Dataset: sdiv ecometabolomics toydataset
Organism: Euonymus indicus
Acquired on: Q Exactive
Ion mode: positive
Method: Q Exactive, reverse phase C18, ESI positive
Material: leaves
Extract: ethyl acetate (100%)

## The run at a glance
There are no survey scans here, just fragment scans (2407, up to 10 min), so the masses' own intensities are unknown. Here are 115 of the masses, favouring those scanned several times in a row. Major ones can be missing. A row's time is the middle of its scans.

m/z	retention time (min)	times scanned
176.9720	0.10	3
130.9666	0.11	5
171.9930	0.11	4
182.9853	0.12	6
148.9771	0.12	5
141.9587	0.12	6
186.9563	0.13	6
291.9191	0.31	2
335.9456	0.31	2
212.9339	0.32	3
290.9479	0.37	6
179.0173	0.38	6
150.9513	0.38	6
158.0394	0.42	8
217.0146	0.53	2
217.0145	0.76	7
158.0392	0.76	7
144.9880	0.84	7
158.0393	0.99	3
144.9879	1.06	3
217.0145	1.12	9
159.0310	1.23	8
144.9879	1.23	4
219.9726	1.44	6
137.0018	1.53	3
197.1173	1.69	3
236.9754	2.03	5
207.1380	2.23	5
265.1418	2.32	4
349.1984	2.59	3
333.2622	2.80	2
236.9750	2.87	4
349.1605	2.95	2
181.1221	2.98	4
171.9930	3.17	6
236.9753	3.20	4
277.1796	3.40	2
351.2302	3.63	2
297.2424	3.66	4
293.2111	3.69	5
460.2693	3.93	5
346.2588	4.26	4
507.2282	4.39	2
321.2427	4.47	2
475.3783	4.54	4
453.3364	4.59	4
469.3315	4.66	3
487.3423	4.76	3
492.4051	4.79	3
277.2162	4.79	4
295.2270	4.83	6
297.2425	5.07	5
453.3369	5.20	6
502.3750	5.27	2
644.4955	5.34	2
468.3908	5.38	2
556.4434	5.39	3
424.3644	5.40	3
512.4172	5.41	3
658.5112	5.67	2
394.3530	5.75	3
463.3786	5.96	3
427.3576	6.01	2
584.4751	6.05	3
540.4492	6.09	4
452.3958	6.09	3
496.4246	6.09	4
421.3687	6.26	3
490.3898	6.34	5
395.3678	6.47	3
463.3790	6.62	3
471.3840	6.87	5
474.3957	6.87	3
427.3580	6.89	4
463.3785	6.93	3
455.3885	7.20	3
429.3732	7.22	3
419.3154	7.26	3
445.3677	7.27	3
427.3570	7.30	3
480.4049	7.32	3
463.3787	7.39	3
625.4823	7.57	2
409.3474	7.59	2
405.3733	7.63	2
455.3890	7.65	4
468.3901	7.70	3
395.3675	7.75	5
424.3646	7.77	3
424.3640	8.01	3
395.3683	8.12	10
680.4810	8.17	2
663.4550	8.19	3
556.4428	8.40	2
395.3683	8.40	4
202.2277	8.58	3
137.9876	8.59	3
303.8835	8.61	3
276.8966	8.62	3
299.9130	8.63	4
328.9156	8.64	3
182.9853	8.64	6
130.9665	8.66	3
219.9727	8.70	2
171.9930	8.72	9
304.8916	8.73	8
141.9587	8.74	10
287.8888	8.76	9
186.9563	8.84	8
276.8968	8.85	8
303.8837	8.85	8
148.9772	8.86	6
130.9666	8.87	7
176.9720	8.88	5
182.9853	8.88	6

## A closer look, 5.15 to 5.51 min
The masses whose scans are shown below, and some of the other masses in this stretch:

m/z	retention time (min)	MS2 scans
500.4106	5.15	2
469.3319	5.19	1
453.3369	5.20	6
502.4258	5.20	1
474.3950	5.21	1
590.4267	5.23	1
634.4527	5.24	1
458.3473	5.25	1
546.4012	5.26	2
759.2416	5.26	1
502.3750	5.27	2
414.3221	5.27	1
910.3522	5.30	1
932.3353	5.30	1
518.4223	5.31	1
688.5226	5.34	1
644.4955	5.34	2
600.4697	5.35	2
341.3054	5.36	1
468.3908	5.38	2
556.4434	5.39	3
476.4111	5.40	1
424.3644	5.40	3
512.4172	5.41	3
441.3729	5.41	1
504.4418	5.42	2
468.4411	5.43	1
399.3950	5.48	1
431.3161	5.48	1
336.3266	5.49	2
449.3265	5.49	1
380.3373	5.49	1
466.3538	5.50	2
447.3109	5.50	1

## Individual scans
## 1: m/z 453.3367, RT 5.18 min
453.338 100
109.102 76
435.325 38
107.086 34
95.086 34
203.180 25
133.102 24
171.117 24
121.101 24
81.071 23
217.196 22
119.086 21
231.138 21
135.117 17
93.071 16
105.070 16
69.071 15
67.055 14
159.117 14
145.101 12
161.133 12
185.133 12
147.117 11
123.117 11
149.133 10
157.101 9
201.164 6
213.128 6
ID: Assigned ions: 109.102 C8H13+, 107.086 C8H11+. Ion formula C30H45O3+; adduct and structure open.

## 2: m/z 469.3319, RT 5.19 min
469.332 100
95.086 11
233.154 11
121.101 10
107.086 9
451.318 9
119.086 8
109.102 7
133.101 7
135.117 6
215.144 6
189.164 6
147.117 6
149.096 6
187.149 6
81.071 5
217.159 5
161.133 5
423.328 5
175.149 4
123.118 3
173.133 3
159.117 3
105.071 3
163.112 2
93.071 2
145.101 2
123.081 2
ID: Peaks explained: 233.154 C15H21O2+, 121.101 C9H13+, 107.086 C8H11+, 95.086 C7H11+. Ion formula C30H45O4+; adduct and structure open. Likely class: Prenol lipids.

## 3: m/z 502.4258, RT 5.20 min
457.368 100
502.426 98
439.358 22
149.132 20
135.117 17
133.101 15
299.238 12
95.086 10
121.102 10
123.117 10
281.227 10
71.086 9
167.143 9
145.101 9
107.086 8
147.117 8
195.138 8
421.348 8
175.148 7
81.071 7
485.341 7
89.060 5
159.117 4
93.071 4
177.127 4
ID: Assigned ions: 457.368 C30H49O3+, 439.358 C30H47O2+, 149.132 C11H17+, 135.117 C10H15+. C32H56NO3+; most likely C32H52O3 as [M+NH4]+. No structure assigned.

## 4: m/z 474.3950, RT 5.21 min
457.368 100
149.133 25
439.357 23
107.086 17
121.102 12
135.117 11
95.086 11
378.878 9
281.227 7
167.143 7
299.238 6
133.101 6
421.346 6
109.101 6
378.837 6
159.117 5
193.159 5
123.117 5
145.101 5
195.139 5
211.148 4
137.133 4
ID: Fragments: 457.368 C30H49O3+, 439.357 C30H47O2+, 149.133 C11H17+, 107.086 C8H11+. C30H52NO3+; most likely C30H48O3 as [M+NH4]+. No structure assigned.
Structure candidates for C30H48O3 [M+NH4]+, most likely first: CCCCCCCCC(=O)OC1CCC2(C)C(=CCC3C2CCC2(C)C(C(C)=O)CCC32)C1, p=20% | CCC1CCCCC1CCC(=O)OC1CCC2C3CCC4CC(=O)CCC4(C)C3CCC12C, p=3% | none of these, p=77%

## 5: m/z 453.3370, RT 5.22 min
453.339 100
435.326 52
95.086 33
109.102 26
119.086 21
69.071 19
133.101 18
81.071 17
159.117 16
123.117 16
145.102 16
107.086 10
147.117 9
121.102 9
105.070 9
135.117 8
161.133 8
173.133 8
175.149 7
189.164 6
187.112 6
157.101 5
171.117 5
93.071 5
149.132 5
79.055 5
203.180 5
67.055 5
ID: Fragment formulas: 435.326 C30H43O2+, 133.101 C10H13+, 119.086 C9H11+, 109.102 C8H13+, 95.086 C7H11+, 69.071 C5H9+. Ion formula C30H45O3+; adduct and structure open.

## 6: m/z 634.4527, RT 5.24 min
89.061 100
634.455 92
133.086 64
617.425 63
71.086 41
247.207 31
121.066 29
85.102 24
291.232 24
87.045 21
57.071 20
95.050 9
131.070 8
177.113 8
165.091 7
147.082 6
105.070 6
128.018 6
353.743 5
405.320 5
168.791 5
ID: Assigned ions: 133.086 C6H13O3+, 89.061 C4H9O2+, 71.086 C5H11+. [M+NH4]+ of C33H60O10; best candidate, uncertain: Nonoxynol-9, CCCCCCCCCc1ccc(OCCOCCOCCOCCOCCOCCOCCOCCOCCO)cc1.
Structure candidates for C33H60O10 [M+NH4]+, most likely first: Nonoxynol-9, CCCCCCCCCc1ccc(OCCOCCOCCOCCOCCOCCOCCOCCOCCO)cc1, p=53% | CCCCCCC(C)(C)c1ccc(OCCOCCOCCOCCOCCOCCOCCOCCOCCO)cc1, p=8% | CCC(C)CC(C)(CC)c1ccc(OCCOCCOCCOCCOCCOCCOCCOCCOCCO)cc1, p=6% | CCC(C)CCC(CC)c1ccc(OCCOCCOCCOCCOCCOCCOCCOCCOCCO)cc1, p=6% | none of these, p=27%

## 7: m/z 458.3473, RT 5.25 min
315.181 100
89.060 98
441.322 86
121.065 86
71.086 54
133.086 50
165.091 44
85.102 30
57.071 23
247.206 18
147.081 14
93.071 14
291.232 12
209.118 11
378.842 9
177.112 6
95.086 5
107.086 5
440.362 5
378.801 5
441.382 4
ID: Neutral losses: NH3 to 441.322. Fragment formulas: 441.322 C25H45O6+, 315.181 C16H27O6+, 121.065 C8H9O+, 71.086 C5H11+. [M+NH4]+ of C25H44O6; a weak lead is CCCCCCC(C)(C)c1ccc(OCCOCCOCCOCCOCCO)cc1 or something close to it. Likely class: Benzene and substituted derivatives.
Structure candidates for C25H44O6 [M+NH4]+, most likely first: CCCCCCC(C)(C)c1ccc(OCCOCCOCCOCCOCCO)cc1, p=40% | CCCCCCCCCc1ccc(OCCOCCOCCOCCOCCO)cc1, p=12% | CCC(C)CCC(CC)c1ccc(OCCOCCOCCOCCOCCO)cc1, p=3% | none of these, p=45%

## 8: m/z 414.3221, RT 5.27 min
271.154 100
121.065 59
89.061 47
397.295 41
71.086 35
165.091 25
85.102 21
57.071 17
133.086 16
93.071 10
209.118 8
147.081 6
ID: Fragment formulas: 397.295 C23H41O5+, 271.154 C14H23O5+, 165.091 C10H13O2+, 121.065 C8H9O+, 85.102 C6H13+, 71.086 C5H11+. C23H44NO5+; most likely C23H40O5 as [M+NH4]+. No structure assigned.

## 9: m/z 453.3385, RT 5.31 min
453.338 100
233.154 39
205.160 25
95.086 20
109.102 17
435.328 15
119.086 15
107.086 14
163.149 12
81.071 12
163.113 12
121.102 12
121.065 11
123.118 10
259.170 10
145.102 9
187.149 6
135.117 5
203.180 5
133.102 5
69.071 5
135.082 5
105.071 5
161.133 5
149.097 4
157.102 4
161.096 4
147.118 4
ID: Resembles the [M+H]+ spectrum of a known compound (CC(=CCCC(C)C1CCC2(C)C3=CCC4C(C)(C)C(=O)CCC4(C)C3CCC12C)C(=O)O, m/z 455.3520); the precursor differs by -H2. (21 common, 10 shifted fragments) So [M+H]+ of C30H44O3. Treat the relationship as a lead only.

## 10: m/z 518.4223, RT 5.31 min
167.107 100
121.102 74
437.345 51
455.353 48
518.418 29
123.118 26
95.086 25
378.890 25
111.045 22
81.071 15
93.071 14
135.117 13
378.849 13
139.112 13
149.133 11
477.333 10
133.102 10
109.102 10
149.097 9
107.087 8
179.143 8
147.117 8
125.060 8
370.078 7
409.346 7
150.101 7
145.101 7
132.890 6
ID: By mass alone: 123.118 C9H15+, 121.102 C9H13+, 111.045 C6H7O2+, 95.086 C7H11+, 81.071 C6H9+. Tentative formulas, best first: C32H56NO4+ 0.43. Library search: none.

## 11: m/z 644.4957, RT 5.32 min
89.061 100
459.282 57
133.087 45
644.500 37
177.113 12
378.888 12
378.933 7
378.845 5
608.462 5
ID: Fragments: 459.282 C20H43O11+, 177.113 C8H17O4+, 133.087 C6H13O3+, 89.061 C4H9O2+. C32H70NO11+; most likely C32H66O11 as [M+NH4]+. No structure assigned. Likely class: Organooxygen compounds.
Structure candidates for C32H66O11 [M+NH4]+, most likely first: CCCCCCCCCCCCOCCOCCOCCOCCOCCOCCOCCOCCOCCOCCO, p=37% | CC(C)CC(C)CC(CC(C)C)OCCOCCOCCOCCOCCOCCOCCOCCOCCOCCO, p=6% | CCCCCCCCCCC(C)OCCOCCOCCOCCOCCOCCOCCOCCOCCOCCO (in silico), p=4% | none of these, p=53%

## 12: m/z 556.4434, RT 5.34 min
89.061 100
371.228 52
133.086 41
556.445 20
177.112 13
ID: Fragment formulas: 371.228 C16H35O9+, 177.112 C8H17O4+, 133.086 C6H13O3+, 89.061 C4H9O2+. C28H62NO9+; most likely C28H58O9 as [M+NH4]+. No structure assigned. Likely class: Organooxygen compounds.
Structure candidates for C28H58O9 [M+NH4]+, most likely first: Octaethylene glycol monododecyl ether, CCCCCCCCCCCCOCCOCCOCCOCCOCCOCCOCCOCCO, p=54% | none of these, p=46%

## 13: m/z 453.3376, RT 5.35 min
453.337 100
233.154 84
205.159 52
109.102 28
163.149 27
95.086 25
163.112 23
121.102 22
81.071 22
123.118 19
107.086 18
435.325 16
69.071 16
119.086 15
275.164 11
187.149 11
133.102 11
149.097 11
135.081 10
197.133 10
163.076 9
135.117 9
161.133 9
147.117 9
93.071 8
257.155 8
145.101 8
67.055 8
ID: Assigned product ions: 233.154 C15H21O2+, 205.159 C14H21O+. Ion formula C30H45O3+; adduct and structure open. Likely class: Prenol lipids.

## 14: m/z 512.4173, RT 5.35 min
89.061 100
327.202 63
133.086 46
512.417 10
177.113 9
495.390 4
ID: Peaks explained: 495.390 C26H55O8+, 327.202 C14H31O8+, 177.113 C8H17O4+, 133.086 C6H13O3+, 89.061 C4H9O2+. C26H58NO8+; most likely C26H54O8 as [M+NH4]+. No structure assigned. Likely class: Organooxygen compounds.

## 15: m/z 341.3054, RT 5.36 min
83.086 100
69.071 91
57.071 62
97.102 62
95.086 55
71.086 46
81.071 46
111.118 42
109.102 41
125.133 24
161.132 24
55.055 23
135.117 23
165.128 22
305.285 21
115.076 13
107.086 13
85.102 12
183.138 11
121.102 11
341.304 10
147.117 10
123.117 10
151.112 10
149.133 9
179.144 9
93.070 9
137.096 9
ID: Assigned product ions: 97.102 C7H13+, 95.086 C7H11+, 83.086 C6H11+, 71.086 C5H11+, 69.071 C5H9+, 57.071 C4H9+. Ion formula C21H41O3+; adduct and structure open.

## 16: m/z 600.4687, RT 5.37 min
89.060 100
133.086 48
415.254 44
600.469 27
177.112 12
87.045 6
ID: Fragments: 133.086 C6H13O3+, 89.060 C4H9O2+. [M+NH4]+ of C30H62O10; probably Polidocanol, CCCCCCCCCCCCOCCOCCOCCOCCOCCOCCOCCOCCOCCO or a near isomer. Likely class: Organooxygen compounds.

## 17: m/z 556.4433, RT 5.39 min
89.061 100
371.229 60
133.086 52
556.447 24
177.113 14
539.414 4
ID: Fragments: 371.229 C16H35O9+, 177.113 C8H17O4+, 133.086 C6H13O3+, 89.061 C4H9O2+. C28H62NO9+; most likely C28H58O9 as [M+NH4]+. No structure assigned. Likely class: Organooxygen compounds.
Structure candidates for C28H58O9 [M+NH4]+, most likely first: Octaethylene glycol monododecyl ether, CCCCCCCCCCCCOCCOCCOCCOCCOCCOCCOCCOCCO, p=55% | none of these, p=45%

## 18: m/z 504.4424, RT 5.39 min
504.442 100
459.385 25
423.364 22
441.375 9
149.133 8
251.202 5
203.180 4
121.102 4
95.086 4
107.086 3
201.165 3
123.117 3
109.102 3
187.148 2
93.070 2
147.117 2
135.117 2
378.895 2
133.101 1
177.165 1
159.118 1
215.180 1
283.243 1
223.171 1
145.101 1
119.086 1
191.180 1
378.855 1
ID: Peaks explained: 459.385 C30H51O3+, 441.375 C30H49O2+, 423.364 C30H47O+. Ion formula C32H58NO3+; adduct and structure open.

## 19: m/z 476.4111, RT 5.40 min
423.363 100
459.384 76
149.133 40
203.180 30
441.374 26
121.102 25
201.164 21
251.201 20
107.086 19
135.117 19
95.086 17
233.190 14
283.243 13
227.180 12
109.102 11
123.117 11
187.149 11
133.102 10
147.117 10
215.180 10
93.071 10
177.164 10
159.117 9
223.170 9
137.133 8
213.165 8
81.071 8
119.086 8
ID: Neutral losses: H2O + NH3 to 441.374. Peaks explained: 459.384 C30H51O3+, 423.363 C30H47O+. C30H54NO3+; most likely C30H50O3 as [M+NH4]+. No structure assigned.

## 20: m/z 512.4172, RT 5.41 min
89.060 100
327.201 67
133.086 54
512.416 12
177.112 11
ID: Fragments: 327.201 C14H31O8+, 133.086 C6H13O3+, 89.060 C4H9O2+. C26H58NO8+; most likely C26H54O8 as [M+NH4]+. No structure assigned. Likely class: Organooxygen compounds.

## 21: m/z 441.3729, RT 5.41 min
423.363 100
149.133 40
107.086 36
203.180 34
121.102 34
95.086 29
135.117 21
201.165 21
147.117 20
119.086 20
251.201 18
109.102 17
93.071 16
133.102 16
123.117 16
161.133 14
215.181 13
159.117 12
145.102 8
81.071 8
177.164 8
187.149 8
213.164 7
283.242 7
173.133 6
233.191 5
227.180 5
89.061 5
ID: Neutral losses: H2O to 423.363. Ion formula C30H49O2+; adduct and structure open. Likely class: Prenol lipids. This scan alone may not settle the call.

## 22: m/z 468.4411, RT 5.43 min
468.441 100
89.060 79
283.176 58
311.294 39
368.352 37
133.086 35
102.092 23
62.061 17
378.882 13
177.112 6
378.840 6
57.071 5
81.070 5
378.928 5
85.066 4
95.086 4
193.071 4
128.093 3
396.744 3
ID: Fragment formulas: 368.352 C23H46NO2+, 102.092 C5H12NO+, 62.061 C2H8NO+, 57.071 C4H9+. [M+H]+ of C29H57NO3; a weak lead is CCCCCCCCCCCCCCCCCC(=O)OCCN1C(C)(C)CC(O)CC1(C)C or something close to it.
Structure candidates for C29H57NO3 [M+H]+, most likely first: CCCCCCCCCCCCCCCCCC(=O)OCCN1C(C)(C)CC(O)CC1(C)C, p=39% | none of these, p=61%

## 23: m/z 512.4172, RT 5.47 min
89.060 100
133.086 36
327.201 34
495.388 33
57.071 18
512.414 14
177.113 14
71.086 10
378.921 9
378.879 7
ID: Fragments: 177.113 C8H17O4+, 133.086 C6H13O3+, 89.060 C4H9O2+, 71.086 C5H11+, 57.071 C4H9+. C26H58NO8+; most likely C26H54O8 as [M+NH4]+. No structure assigned. Likely class: Organooxygen compounds.

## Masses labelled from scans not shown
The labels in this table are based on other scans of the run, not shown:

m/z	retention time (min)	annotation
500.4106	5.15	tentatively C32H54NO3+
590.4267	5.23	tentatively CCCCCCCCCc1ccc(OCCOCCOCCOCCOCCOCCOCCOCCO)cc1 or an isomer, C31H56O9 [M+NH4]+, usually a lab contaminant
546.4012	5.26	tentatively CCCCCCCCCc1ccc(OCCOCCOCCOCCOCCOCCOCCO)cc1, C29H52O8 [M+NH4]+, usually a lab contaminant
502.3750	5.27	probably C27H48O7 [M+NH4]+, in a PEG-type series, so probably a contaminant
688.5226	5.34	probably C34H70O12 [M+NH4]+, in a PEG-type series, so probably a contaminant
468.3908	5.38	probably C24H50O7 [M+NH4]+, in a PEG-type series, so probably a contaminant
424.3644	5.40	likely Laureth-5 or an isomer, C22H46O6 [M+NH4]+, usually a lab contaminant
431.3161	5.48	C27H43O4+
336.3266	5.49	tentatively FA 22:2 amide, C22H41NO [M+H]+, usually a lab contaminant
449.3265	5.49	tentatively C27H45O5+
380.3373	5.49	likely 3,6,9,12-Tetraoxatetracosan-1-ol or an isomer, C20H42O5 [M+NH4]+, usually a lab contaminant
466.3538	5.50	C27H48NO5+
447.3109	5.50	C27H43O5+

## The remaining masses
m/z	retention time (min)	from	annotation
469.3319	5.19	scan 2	C30H45O4+
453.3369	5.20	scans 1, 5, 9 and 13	probably C30H44O3 [M+H]+
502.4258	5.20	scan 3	probably C32H52O3 [M+NH4]+
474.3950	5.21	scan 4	probably C30H48O3 [M+NH4]+
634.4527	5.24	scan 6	tentatively Nonoxynol-9, C33H60O10 [M+NH4]+, usually a lab contaminant
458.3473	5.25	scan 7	tentatively CCCCCCC(C)(C)c1ccc(OCCOCCOCCOCCOCCO)cc1 or an isomer, C25H44O6 [M+NH4]+, usually a lab contaminant
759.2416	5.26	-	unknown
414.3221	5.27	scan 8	probably C23H40O5 [M+NH4]+, in a PEG-type series, so probably a contaminant
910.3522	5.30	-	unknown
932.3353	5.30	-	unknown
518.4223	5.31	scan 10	unknown
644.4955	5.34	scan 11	probably C32H66O11 [M+NH4]+, in a PEG-type series, so probably a contaminant
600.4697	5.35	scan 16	likely Polidocanol or an isomer, C30H62O10 [M+NH4]+, usually a lab contaminant
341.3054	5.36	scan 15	C21H41O3+
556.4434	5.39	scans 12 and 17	probably C28H58O9 [M+NH4]+, in a PEG-type series, so probably a contaminant
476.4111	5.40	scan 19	probably C30H50O3 [M+NH4]+
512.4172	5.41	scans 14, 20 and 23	probably C26H54O8 [M+NH4]+, in a PEG-type series, so probably a contaminant
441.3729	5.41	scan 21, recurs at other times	probably C30H49O2+ (perhaps background, or a peak's tail)
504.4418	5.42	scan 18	C32H58NO3+
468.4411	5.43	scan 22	tentatively CCCCCCCCCCCCCCCCCC(=O)OCCN1C(C)(C)CC(O)CC1(C)C or an isomer, C29H57NO3 [M+H]+, usually a lab contaminant
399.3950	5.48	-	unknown